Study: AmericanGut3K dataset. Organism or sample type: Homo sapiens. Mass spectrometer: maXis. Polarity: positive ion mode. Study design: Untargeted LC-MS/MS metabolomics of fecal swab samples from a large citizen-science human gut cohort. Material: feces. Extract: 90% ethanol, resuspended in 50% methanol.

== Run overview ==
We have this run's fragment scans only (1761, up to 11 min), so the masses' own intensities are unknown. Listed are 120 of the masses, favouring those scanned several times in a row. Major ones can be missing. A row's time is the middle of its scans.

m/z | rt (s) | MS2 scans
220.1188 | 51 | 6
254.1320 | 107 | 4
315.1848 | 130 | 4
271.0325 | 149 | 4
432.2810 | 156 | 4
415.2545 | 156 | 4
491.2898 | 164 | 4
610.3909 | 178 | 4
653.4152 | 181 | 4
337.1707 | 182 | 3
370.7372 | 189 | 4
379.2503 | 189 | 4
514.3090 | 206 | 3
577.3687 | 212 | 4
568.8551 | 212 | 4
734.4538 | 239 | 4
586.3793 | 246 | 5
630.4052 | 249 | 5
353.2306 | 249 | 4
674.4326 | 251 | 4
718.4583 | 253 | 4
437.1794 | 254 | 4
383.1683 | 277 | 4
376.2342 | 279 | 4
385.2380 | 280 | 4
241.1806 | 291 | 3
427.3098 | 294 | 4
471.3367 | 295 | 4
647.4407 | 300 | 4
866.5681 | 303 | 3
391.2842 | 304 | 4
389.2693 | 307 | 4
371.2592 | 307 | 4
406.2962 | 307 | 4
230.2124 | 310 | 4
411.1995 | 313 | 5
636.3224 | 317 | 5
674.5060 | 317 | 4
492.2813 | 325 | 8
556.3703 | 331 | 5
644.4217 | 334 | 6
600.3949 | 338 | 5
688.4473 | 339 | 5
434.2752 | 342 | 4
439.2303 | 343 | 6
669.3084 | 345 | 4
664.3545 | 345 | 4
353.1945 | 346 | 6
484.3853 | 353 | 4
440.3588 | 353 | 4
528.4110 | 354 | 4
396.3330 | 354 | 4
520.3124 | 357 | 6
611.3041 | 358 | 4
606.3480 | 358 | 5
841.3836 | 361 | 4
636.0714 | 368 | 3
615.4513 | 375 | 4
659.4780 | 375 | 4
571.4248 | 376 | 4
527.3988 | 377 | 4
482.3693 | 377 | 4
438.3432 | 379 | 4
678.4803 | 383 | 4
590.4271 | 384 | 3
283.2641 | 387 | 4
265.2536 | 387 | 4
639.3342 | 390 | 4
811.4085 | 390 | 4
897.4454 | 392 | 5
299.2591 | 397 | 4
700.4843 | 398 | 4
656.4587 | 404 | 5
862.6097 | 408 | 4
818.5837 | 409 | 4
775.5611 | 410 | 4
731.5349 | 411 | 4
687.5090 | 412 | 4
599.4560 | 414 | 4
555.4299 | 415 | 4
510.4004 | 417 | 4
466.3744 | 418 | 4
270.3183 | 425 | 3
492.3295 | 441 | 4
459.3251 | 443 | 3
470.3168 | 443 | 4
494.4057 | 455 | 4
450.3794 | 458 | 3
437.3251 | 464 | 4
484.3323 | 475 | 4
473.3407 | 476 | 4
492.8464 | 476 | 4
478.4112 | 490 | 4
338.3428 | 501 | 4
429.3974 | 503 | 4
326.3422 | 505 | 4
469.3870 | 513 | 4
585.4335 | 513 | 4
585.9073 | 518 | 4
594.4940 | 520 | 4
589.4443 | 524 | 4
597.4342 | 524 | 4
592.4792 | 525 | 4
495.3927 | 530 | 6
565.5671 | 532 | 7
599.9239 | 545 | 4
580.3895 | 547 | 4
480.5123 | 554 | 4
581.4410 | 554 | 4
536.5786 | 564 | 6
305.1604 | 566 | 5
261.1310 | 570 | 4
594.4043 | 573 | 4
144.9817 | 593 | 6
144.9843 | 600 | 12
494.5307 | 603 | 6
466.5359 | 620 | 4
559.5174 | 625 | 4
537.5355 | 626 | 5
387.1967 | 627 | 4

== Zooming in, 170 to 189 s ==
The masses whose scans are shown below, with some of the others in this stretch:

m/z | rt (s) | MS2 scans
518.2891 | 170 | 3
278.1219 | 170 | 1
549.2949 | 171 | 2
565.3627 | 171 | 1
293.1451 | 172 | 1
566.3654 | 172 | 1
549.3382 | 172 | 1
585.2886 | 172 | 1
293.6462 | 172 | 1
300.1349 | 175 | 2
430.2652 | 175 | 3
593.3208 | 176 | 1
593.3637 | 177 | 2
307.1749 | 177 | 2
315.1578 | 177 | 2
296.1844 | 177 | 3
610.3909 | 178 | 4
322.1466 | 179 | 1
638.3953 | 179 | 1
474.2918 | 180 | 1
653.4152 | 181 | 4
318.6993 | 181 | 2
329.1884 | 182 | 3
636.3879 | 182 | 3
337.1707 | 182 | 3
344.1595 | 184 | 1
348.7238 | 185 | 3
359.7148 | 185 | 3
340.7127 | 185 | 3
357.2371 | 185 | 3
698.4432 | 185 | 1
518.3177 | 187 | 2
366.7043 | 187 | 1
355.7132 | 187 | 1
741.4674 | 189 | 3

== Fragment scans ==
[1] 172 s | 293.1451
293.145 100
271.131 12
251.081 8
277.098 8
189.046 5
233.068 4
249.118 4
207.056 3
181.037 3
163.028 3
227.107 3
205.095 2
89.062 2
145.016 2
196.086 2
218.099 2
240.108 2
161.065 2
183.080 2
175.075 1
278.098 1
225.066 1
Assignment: Likely calcium adduct ion: CaC15H25O3+.

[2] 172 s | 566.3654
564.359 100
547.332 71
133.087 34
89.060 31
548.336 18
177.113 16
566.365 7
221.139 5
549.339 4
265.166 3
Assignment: Small ions: 89.060 C4H9O2+. Often a marker: 89.060 (polyethylene glycol unit); isomers are possible. Formula: undetermined. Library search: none.

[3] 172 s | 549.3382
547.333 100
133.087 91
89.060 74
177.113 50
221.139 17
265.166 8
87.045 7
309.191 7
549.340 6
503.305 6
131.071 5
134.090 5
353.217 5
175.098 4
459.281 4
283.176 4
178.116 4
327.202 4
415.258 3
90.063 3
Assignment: Small ions: 131.071 C6H11O3+, 89.060 C4H9O2+, 87.045 C4H7O2+. Often a marker: 89.060 (polyethylene glycol unit); isomers are possible. Formula: undetermined. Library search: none.

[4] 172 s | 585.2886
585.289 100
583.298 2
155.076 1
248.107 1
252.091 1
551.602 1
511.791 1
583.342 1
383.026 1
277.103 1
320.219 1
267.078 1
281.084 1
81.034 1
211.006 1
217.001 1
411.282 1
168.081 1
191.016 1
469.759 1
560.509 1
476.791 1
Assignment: Tentative composition C24H50KO13+. A better scan would help confirm this.

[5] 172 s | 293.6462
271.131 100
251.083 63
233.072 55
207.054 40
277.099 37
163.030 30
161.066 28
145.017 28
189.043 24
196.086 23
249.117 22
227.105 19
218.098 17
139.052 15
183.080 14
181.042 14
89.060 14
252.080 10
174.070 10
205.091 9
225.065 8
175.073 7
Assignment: Small ions: 89.060 C4H9O2+. Formula: undetermined. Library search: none.

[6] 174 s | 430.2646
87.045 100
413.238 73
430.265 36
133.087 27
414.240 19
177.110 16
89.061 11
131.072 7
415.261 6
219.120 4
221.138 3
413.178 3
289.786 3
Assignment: Mass differences fit NH3 to 413.238. Tentative composition C18H40NO10+. Another ion of the same compound would help confirm this.

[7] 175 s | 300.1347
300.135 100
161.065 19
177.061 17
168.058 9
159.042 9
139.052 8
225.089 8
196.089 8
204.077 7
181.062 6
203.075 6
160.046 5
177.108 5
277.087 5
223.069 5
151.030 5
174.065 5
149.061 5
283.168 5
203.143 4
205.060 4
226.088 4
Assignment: Tentative composition C16H18N3O3+. A better scan would help confirm this.

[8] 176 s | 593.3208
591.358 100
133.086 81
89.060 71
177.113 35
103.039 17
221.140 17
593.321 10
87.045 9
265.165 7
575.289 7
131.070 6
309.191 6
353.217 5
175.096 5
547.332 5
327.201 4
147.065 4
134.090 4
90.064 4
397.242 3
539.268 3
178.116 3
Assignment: Small ions: 131.070 C6H11O3+, 103.039 C4H7O3+, 89.060 C4H9O2+, 87.045 C4H7O2+. Often a marker: 89.060 (polyethylene glycol unit); isomers are possible. Formula: undetermined. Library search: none.

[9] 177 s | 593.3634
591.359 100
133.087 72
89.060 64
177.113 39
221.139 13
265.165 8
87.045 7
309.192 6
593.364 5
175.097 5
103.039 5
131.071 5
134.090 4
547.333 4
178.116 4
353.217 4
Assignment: Small ions: 103.039 C4H7O3+, 89.060 C4H9O2+, 87.045 C4H7O2+. Often a marker: 89.060 (polyethylene glycol unit); isomers are possible. Formula: undetermined. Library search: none.

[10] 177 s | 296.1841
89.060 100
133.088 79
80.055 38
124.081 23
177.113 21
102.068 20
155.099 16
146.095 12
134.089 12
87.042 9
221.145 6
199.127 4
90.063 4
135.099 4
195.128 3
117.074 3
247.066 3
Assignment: C16H26NO4+; most likely C16H25NO4 as [M+H]+. No structure assigned. A better scan would help confirm this.

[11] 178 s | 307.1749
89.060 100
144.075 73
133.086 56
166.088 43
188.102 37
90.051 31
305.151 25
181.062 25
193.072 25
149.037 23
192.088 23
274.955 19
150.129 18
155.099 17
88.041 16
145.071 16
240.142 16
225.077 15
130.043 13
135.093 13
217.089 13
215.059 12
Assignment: Small ions: 144.075 C5H10N3O2+, 89.060 C4H9O2+. Often a marker: 89.060 (polyethylene glycol unit); isomers are possible. Formula: undetermined. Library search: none.

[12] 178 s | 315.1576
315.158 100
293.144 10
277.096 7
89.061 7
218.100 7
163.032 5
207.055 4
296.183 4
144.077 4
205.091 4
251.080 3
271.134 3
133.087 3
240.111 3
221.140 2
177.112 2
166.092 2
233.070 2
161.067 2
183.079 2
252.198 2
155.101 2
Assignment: Tentative composition C19H23O4+. A better scan would help confirm this.

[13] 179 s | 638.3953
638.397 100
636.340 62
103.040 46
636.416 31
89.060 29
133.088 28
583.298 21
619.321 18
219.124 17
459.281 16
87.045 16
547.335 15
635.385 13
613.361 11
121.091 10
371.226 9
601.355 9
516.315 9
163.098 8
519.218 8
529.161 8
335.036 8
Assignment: Tentative composition C27H60NO15+. A better scan would help confirm this.

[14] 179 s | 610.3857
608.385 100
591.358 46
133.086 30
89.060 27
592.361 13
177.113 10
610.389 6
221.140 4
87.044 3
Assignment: Small ions: 89.060 C4H9O2+. Often a marker: 89.060 (polyethylene glycol unit); isomers are possible. Formula: undetermined. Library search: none.

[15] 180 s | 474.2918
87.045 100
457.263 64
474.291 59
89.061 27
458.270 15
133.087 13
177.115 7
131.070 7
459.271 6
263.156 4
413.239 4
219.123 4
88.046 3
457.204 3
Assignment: Mass differences fit NH3 to 457.263. Tentative composition C20H44NO11+. Another ion of the same compound would help confirm this.

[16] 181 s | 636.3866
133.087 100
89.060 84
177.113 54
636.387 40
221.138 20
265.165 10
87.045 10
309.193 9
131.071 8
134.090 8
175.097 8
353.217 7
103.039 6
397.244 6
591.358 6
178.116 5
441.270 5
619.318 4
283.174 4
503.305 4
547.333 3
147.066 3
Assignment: Small ions: 131.071 C6H11O3+, 103.039 C4H7O3+, 89.060 C4H9O2+. Often a marker: 89.060 (polyethylene glycol unit); isomers are possible. Formula: undetermined. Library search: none.

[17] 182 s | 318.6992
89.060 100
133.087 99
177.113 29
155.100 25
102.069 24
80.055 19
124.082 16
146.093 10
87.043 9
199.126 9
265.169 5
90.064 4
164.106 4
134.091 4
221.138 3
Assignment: Small ions: 89.060 C4H9O2+, 87.043 C4H7O2+. Often a marker: 89.060 (polyethylene glycol unit); isomers are possible. Formula: undetermined. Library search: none.

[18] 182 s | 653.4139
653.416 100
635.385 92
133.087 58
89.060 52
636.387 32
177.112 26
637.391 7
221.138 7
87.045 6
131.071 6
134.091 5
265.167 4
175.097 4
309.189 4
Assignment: Small ions: 89.060 C4H9O2+, 87.045 C4H7O2+. Often a marker: 89.060 (polyethylene glycol unit); isomers are possible. Formula: undetermined. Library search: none.

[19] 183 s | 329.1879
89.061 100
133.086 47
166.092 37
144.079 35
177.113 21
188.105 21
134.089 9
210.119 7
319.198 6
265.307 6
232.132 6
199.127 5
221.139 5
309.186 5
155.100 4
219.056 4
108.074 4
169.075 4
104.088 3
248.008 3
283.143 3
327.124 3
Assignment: Tentative composition C19H25N2O3+. A better scan would help confirm this.

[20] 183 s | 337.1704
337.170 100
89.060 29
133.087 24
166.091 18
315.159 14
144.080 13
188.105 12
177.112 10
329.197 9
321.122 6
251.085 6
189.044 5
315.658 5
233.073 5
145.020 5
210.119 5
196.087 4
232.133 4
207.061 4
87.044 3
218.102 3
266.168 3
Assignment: Small ions: 144.080 C10H10N+, 89.060 C4H9O2+, 87.044 C4H7O2+. Often a marker: 89.060 (polyethylene glycol unit); isomers are possible. Formula: undetermined. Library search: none.

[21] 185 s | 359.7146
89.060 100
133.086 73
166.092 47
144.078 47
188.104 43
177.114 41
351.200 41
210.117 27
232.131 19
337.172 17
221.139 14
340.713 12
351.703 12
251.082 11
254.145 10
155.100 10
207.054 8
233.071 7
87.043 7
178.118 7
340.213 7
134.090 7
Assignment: Small ions: 89.060 C4H9O2+, 87.043 C4H7O2+. Often a marker: 89.060 (polyethylene glycol unit); isomers are possible. Formula: undetermined. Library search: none.

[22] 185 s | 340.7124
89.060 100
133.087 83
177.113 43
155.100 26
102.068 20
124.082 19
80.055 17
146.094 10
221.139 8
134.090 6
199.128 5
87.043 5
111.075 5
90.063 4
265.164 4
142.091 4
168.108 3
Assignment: Small ions: 89.060 C4H9O2+, 87.043 C4H7O2+. Often a marker: 89.060 (polyethylene glycol unit); isomers are possible. Formula: undetermined. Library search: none.

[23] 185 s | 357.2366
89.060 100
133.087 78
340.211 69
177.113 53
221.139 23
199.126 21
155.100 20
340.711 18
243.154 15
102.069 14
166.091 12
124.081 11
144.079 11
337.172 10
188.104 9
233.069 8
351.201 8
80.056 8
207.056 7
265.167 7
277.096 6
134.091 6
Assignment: Mass differences fit NH3 to 340.211. Small ions: 89.060 C4H9O2+. Often a marker: 89.060 (polyethylene glycol unit); isomers are possible. Ranked ion formulas (unconfirmed): C18H33N2O5+, score 0.66. If right, neutral C18H32N2O5, [M+H]+. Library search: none.

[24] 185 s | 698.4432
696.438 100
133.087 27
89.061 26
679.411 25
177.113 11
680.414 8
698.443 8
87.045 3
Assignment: Tentatively HO-PEG15-OH, OCCOCCOCCOCCOCCOCCOCCOCCOCCOCCOCCOCCOCCOCCOCCO (C30H62O16, [M+NH4]+). What was isolated is the M+2 isotope of that ion.

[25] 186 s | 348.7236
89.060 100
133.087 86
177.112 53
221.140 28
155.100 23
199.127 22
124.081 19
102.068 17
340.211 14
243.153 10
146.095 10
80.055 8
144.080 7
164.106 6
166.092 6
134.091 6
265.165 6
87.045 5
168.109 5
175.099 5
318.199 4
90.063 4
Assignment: Small ions: 146.095 C10H12N+, 89.060 C4H9O2+. Often a marker: 89.060 (polyethylene glycol unit); isomers are possible. Formula: undetermined. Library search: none.

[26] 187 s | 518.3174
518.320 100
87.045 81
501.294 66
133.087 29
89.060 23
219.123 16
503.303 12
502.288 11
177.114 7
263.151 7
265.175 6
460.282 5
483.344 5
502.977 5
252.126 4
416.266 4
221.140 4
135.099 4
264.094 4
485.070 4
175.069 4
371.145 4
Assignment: Tentative composition C22H48NO12+. A better scan would help confirm this.

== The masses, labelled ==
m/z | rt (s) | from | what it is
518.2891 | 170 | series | probably a PEG-type polymer or detergent, one of a series 44.026 Da apart in neutral mass
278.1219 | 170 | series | probably a PEG-type polymer or detergent, one of a series 44.026 Da apart in neutral mass
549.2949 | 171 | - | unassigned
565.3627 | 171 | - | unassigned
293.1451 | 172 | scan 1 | probably a calcium adduct ion
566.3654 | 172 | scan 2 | unassigned
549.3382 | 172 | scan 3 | unassigned
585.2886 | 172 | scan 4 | tentatively C24H50KO13+
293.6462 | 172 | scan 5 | unassigned
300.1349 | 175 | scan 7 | tentatively C16H18N3O3+
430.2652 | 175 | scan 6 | tentatively C18H40NO10+, in a PEG-type series, so probably a contaminant
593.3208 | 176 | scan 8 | unassigned
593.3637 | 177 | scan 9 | unassigned
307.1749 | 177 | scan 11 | unassigned
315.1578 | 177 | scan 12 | tentatively C19H23O4+
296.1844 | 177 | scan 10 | probably C16H25NO4 [M+H]+
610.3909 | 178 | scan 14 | unassigned
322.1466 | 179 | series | probably a PEG-type polymer or detergent, one of a series 44.026 Da apart in neutral mass
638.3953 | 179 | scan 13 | tentatively C27H60NO15+
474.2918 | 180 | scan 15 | tentatively C20H44NO11+, in a PEG-type series, so probably a contaminant
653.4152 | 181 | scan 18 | unassigned
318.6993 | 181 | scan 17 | unassigned
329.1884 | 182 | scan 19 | tentatively C19H25N2O3+
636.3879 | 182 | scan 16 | unassigned
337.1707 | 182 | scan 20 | unassigned
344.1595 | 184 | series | probably a PEG-type polymer or detergent, one of a series 44.026 Da apart in neutral mass
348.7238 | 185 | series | probably a PEG-type polymer or detergent, one of a series 44.026 Da apart in neutral mass
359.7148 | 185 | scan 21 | unassigned
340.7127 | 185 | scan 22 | unassigned
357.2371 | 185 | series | probably a PEG-type polymer or detergent, one of a series 44.026 Da apart in neutral mass
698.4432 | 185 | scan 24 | perhaps an isotope peak of C30H66NO16+
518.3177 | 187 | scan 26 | tentatively C22H48NO12+, in a PEG-type series, so probably a contaminant
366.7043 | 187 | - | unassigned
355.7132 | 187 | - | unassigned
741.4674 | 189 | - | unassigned